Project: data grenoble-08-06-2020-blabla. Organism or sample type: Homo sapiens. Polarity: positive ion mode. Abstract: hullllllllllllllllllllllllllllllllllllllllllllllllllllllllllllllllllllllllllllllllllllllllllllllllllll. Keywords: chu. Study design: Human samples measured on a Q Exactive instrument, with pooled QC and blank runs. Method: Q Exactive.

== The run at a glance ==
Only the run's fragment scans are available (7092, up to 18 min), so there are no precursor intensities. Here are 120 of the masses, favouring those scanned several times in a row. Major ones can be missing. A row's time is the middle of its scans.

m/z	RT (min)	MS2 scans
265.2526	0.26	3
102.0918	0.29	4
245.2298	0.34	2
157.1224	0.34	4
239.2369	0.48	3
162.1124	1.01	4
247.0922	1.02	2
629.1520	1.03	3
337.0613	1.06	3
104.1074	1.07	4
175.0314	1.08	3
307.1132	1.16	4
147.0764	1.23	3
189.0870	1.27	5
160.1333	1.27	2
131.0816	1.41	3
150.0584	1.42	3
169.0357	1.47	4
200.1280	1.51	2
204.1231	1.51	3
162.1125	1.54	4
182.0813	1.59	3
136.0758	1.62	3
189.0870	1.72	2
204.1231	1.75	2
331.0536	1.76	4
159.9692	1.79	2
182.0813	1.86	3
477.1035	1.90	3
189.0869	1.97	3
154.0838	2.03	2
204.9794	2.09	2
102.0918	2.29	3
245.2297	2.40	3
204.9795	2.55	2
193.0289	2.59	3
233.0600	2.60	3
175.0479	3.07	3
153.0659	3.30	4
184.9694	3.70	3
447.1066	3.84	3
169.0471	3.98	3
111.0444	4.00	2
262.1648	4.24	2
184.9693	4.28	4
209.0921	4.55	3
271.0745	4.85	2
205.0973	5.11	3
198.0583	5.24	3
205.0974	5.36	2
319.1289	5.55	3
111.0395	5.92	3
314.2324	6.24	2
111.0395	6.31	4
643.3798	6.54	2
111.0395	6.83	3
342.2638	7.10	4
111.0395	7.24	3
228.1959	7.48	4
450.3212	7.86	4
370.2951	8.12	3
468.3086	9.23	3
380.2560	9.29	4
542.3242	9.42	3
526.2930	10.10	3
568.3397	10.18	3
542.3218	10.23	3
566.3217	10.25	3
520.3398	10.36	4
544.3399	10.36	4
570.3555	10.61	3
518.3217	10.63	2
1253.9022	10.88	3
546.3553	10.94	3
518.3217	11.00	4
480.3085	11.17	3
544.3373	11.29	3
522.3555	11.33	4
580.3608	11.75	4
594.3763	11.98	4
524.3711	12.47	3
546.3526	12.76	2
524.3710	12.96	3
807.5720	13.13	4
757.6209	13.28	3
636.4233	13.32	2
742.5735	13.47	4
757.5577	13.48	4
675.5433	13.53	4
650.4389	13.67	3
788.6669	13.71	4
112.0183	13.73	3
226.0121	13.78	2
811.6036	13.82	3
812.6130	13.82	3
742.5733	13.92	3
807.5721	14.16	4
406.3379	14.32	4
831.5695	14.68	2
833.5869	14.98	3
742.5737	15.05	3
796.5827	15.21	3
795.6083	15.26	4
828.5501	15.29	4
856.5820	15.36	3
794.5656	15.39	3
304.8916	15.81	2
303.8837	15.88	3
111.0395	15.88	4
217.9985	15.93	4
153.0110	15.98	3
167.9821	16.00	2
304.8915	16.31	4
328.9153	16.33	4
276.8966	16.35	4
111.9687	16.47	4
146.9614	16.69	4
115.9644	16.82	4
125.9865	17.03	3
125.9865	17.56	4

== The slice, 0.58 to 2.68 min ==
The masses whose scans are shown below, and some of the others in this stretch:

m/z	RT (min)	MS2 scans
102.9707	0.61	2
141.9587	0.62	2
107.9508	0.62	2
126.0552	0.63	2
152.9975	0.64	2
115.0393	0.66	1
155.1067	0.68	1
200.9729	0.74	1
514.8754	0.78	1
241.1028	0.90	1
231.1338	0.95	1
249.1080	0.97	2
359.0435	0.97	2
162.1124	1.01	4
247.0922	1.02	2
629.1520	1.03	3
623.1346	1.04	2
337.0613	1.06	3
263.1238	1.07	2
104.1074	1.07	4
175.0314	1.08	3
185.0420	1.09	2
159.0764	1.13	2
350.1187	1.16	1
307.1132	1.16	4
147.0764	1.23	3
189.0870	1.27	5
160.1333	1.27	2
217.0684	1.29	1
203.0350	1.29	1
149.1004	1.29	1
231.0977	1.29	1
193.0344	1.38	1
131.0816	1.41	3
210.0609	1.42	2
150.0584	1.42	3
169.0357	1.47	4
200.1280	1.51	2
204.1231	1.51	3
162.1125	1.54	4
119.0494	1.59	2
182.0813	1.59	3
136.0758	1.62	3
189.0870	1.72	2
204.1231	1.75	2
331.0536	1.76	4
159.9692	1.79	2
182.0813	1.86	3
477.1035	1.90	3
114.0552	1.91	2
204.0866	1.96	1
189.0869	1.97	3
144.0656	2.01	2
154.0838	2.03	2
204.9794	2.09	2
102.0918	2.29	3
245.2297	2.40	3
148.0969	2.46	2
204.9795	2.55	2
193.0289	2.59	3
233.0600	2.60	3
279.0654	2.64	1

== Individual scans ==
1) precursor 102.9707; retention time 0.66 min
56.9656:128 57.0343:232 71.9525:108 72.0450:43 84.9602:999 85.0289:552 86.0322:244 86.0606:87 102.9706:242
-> Neutral losses: H2O to 84.9602, CH2O2 to 56.9656. Formula: undetermined. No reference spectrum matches.

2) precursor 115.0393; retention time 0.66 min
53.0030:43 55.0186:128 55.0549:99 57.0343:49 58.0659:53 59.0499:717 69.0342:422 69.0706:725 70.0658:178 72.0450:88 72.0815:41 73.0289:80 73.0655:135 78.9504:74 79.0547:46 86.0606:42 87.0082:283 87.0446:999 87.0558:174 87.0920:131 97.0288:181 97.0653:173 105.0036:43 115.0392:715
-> Neutral losses: H2O to 97.0288, CO to 87.0446, C2H4 to 87.0082, CH2O2 to 69.0342. By mass alone: 97.0288 C5H5O2+, 87.0446 C4H7O2+, 87.0082 C3H3O3+, 73.0289 C3H5O2+, 69.0342 C4H5O+. Formula: undetermined. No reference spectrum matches.

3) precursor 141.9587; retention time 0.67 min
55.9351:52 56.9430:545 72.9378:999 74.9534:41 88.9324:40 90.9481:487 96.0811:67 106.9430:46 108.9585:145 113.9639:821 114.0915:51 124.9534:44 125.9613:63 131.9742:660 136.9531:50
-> Reads as inorganic or metal-containing ion. Estimated probability 0.80.

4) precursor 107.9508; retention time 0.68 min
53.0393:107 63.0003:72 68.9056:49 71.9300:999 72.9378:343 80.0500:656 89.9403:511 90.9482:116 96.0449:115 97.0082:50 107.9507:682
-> Likely iron adduct ion: FeH4O3+. Estimated probability 0.97.

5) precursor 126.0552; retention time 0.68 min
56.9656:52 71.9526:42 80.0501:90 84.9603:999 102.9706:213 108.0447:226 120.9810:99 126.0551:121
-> Ion C6H8NO2+, likely [M+H]+ of C6H7NO2; structure open. Some main peaks are unassigned, so the spectrum may be mixed.

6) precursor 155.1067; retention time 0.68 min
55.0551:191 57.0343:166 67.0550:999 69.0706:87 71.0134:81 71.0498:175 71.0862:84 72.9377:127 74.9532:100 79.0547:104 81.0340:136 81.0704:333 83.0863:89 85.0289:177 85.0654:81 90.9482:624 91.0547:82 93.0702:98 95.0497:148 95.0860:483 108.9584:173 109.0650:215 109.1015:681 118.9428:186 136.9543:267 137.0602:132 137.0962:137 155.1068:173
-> Ion C9H15O2+, likely [M+H]+ of C9H14O2; structure open. Estimated probability 0.84.
Peaks: 55.0551 C4H7+ | 57.0343 C3H5O+ (loss of C6H10O) | 67.0550 C5H7+ (loss of C4H8O2) | 69.0706 C5H9+ (loss of C4H6O2) | 71.0134 C3H3O2+ (loss of C6H12) | 71.0498 C4H7O+ (loss of C5H8O) | 71.0862 C5H11+ (loss of C4H4O2) | 79.0547 C6H7+ (loss of C3H8O2) | 81.0340 C5H5O+ (loss of C4H10O) | 81.0704 C6H9+ (loss of C3H6O2) | 83.0863 C6H11+ (loss of C3H4O2) | 85.0289 C4H5O2+ (loss of C5H10) | 85.0654 C5H9O+ (loss of C4H6O) | 91.0547 C7H7+ | 93.0702 C7H9+ (loss of C2H6O2) | 95.0497 C6H7O+ (loss of C3H8O) | 95.0860 C7H11+ (loss of C2H4O2) | 109.0650 C7H9O+ (loss of C2H6O) | 109.1015 C8H13+ (loss of CH2O2) | 137.0962 C9H13O+ (loss of H2O) | 155.1068 C9H15O2+ precursor

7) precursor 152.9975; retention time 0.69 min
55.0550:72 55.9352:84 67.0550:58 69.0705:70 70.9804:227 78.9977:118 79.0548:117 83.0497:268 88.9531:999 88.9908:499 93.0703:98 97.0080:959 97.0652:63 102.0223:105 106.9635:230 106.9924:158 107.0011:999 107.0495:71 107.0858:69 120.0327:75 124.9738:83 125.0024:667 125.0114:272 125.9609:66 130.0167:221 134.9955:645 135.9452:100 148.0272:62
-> Reads as metal adduct ion. A better scan would help confirm this. Estimated probability 0.75.

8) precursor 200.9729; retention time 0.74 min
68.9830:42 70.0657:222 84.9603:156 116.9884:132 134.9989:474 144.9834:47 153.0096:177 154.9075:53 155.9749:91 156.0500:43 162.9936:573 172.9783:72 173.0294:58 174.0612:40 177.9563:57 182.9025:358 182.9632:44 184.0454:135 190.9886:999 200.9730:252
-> Likely calcium adduct ion: CaC8H3NO3+. Estimated probability 0.51.

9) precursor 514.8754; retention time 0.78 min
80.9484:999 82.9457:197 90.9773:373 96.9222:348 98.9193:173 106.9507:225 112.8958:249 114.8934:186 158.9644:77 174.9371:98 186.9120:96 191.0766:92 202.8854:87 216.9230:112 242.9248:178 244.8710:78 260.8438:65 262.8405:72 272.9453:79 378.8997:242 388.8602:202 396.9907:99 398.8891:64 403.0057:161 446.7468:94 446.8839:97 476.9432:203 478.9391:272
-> Reads as inorganic or metal-containing ion. Estimated probability 0.80.

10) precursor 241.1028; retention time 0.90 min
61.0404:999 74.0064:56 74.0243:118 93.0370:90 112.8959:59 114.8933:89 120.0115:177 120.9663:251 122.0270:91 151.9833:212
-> Composition C7H17N2O7+; not identified further. Another ion of the same compound would help confirm this. Estimated probability 0.97.
Peaks: 74.0243 C2H4NO2+

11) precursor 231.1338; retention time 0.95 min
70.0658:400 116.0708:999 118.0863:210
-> Composition C10H19N2O4+; not identified further. Estimated probability 0.99. Likely class: Carboxylic acids and derivatives.
Peaks: 70.0658 C4H8N+ | 116.0708 C5H10NO2+ | 118.0863 C5H12NO2+

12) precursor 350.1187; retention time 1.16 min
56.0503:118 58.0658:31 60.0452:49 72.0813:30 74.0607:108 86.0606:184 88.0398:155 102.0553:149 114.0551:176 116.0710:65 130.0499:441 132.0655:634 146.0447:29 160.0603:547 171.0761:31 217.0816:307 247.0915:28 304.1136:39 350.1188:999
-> Ion C12H20N3O9+, likely [M+H]+ of C12H19N3O9; structure open. Estimated probability 1.00. Likely class: Carboxylic acids and derivatives.
Structure candidates for C12H19N3O9 [M+H]+, most likely first: 0.22 O=C(O)CNC(=O)CN(CCN(CC(=O)O)CC(=O)O)CC(=O)O (in silico) | 0.78 something else
Peaks: 56.0503 C3H6N+ | 58.0658 C3H8N+ | 60.0452 C2H6NO+ | 72.0813 C4H10N+ | 74.0607 C3H8NO+ | 86.0606 C4H8NO+ | 88.0398 C3H6NO2+ | 102.0553 C4H8NO2+ | 114.0551 C5H8NO2+ | 116.0710 C5H10NO2+ | 130.0499 C5H8NO3+ | 132.0655 C5H10NO3+ | 146.0447 C5H8NO4+ | 160.0603 C6H10NO4+ | 171.0761 C7H11N2O3+ | 350.1188 C12H20N3O9+ precursor

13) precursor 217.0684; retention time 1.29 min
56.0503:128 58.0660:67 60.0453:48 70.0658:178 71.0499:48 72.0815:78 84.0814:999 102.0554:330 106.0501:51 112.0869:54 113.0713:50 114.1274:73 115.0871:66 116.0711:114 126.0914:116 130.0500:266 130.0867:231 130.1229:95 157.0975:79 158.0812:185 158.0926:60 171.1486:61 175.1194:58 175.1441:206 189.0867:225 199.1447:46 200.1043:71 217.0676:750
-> By mass alone: 106.0501 C3H8NO3+, 70.0658 C4H8N+. Possible markers: 70.0658 (proline immonium). Formula: undetermined. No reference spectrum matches.

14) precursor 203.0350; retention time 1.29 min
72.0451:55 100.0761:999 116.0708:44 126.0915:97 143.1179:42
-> Ion formula probably C6H12NaO4S+. Another ion of the same compound would help confirm this. Some main peaks are unassigned, so the spectrum may be mixed.

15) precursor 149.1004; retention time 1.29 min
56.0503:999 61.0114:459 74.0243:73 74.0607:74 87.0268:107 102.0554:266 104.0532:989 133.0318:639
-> Formula: undetermined. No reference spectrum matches.

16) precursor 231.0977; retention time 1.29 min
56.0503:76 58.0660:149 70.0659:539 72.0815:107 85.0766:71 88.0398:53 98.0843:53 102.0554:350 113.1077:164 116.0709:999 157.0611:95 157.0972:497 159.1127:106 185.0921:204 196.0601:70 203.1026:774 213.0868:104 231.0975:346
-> Ion C9H15N2O5+, likely [M+H]+ of C9H14N2O5; structure open. Estimated probability 0.85. Likely class: Carboxylic acids and derivatives.
Peaks: 56.0503 C3H6N+ | 58.0660 C3H8N+ | 70.0659 C4H8N+ | 72.0815 C4H10N+ | 85.0766 C4H9N2+ | 88.0398 C3H6NO2+ | 102.0554 C4H8NO2+ | 113.1077 C6H13N2+ | 116.0709 C5H10NO2+ | 157.0611 C6H9N2O3+ (loss of C3H6O2) | 157.0972 C7H13N2O2+ (loss of C2H2O3) | 159.1127 C7H15N2O2+ (loss of C2O3) | 185.0921 C8H13N2O3+ (loss of CH2O2) | 196.0601 C9H10NO4+ (loss of H2O + NH3) | 203.1026 C8H15N2O4+ (loss of CO) | 213.0868 C9H13N2O4+ (loss of H2O) | 231.0975 C9H15N2O5+ precursor

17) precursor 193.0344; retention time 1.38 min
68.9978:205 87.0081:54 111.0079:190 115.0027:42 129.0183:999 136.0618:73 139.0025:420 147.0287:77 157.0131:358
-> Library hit: Citric acid; C6H8O7; [M+H]+; O=C(O)CC(O)(CC(=O)O)C(=O)O. Belongs to Carboxylic acids and derivatives.
Peaks: 68.9978 C3HO2+ | 87.0081 C3H3O3+ | 111.0079 C5H3O3+ | 115.0027 C4H3O4+ (loss of C2H6O3) | 129.0183 C5H5O4+ (loss of CH2O2 + H2O) | 147.0287 C5H7O5+ (loss of CH2O2) | 157.0131 C6H5O5+ (loss of 2 H2O)

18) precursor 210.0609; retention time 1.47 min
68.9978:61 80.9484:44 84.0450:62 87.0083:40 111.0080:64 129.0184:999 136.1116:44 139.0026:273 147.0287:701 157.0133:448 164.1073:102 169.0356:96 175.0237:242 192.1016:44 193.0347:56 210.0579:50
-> Comes out with scan 17, and together they fit one molecule, C6H8O7, as [M+H]+ there and [M+NH4]+ here. The ion is then C6H12NO7+.
Peaks: 68.9978 C3HO2+ | 87.0083 C3H3O3+ | 111.0080 C5H3O3+ | 129.0184 C5H5O4+ | 147.0287 C5H7O5+ (loss of CH5NO2) | 157.0133 C6H5O5+ (loss of 2 H2O + NH3) | 169.0356 C4H9O7+ (loss of C2H3N) | 175.0237 C6H7O6+ (loss of H2O + NH3) | 193.0347 C6H9O7+ (loss of NH3)

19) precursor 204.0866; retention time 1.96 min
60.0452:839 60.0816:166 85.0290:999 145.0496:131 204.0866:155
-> Composition C8H14NO5+; not identified further. Estimated probability 0.99.
Peaks: 60.0452 C2H6NO+ | 60.0816 C3H10N+ | 85.0290 C4H5O2+ | 145.0496 C6H9O4+ (loss of C2H5NO) | 204.0866 C8H14NO5+ precursor

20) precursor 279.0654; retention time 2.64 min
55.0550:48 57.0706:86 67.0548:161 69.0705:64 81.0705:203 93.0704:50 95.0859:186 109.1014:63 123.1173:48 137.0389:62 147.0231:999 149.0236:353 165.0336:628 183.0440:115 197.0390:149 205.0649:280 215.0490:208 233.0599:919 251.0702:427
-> The ion is best explained as C17H11O4+.
Peaks: 149.0236 C8H5O3+ | 183.0440 C12H7O2+ (loss of C5H4O2) | 205.0649 C15H9O+ (loss of C2H2O3) | 233.0599 C16H9O2+ (loss of CH2O2) | 251.0702 C16H11O3+ (loss of CO)

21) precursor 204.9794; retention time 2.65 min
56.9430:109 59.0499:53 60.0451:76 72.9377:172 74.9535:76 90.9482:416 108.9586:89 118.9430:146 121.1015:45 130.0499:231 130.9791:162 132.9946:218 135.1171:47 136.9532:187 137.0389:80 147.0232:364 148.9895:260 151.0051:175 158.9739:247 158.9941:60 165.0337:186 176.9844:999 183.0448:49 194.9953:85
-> Likely iron adduct ion: FeC5H9O5+. Estimated probability 0.94.

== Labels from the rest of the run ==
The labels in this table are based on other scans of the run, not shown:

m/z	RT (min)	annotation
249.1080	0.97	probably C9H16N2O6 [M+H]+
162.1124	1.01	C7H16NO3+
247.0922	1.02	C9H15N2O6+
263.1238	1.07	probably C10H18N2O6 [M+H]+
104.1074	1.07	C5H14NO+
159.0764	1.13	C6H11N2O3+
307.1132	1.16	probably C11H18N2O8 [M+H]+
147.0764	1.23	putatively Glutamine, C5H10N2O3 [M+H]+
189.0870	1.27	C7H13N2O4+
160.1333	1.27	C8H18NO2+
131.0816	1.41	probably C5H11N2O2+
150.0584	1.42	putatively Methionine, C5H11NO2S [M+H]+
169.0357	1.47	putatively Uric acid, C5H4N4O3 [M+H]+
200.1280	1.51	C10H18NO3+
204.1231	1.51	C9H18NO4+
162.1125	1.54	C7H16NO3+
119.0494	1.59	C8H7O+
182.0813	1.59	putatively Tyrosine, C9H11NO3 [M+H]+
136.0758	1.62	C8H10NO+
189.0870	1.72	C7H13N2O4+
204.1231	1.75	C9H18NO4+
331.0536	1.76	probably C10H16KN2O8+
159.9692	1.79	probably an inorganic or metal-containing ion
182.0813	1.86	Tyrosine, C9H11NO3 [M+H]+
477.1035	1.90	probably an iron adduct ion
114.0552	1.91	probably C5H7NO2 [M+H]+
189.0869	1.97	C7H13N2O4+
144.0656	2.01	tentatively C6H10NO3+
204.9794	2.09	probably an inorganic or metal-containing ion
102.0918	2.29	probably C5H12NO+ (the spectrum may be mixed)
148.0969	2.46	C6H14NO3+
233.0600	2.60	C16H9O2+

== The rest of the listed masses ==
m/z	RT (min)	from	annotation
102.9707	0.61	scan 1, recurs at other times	unknown (perhaps background, or a peak's tail)
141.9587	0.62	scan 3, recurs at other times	probably an inorganic or metal-containing ion (perhaps background, or a peak's tail)
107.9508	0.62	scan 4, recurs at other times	probably an iron adduct ion (perhaps background, or a peak's tail)
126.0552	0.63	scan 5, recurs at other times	probably C6H7NO2 [M+H]+ (the spectrum may be mixed) (perhaps background, or a peak's tail)
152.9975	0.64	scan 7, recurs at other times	probably a metal adduct ion (perhaps background, or a peak's tail)
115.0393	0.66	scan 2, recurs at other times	unknown (perhaps background, or a peak's tail)
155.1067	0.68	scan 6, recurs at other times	probably C9H14O2 [M+H]+ (perhaps background, or a peak's tail)
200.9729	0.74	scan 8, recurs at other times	probably a calcium adduct ion (perhaps background, or a peak's tail)
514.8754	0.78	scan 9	probably an inorganic or metal-containing ion
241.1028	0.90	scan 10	probably C7H17N2O7+
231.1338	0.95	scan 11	C10H19N2O4+
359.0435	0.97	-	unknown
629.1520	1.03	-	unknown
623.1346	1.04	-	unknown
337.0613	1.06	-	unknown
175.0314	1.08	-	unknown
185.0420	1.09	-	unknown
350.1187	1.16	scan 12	probably C12H19N3O9 [M+H]+
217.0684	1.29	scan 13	unknown
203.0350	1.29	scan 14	tentatively C6H12NaO4S+ (the spectrum may be mixed)
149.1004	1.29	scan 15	unknown
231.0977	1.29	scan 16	probably C9H14N2O5 [M+H]+
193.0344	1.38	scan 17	putatively Citric acid, C6H8O7 [M+H]+
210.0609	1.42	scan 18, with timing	probably [M+NH4]+ of the molecule that gives 193.0344 (putatively Citric acid)
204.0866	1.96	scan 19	C8H14NO5+
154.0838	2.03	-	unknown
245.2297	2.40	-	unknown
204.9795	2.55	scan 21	probably an iron adduct ion
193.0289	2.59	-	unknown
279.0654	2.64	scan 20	C17H11O4+

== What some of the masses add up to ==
- At 1.38 min, 2 masses probably come from one molecule, putatively Citric acid (C6H8O7): 193.0344 [M+H]+ and 210.0609 [M+NH4]+.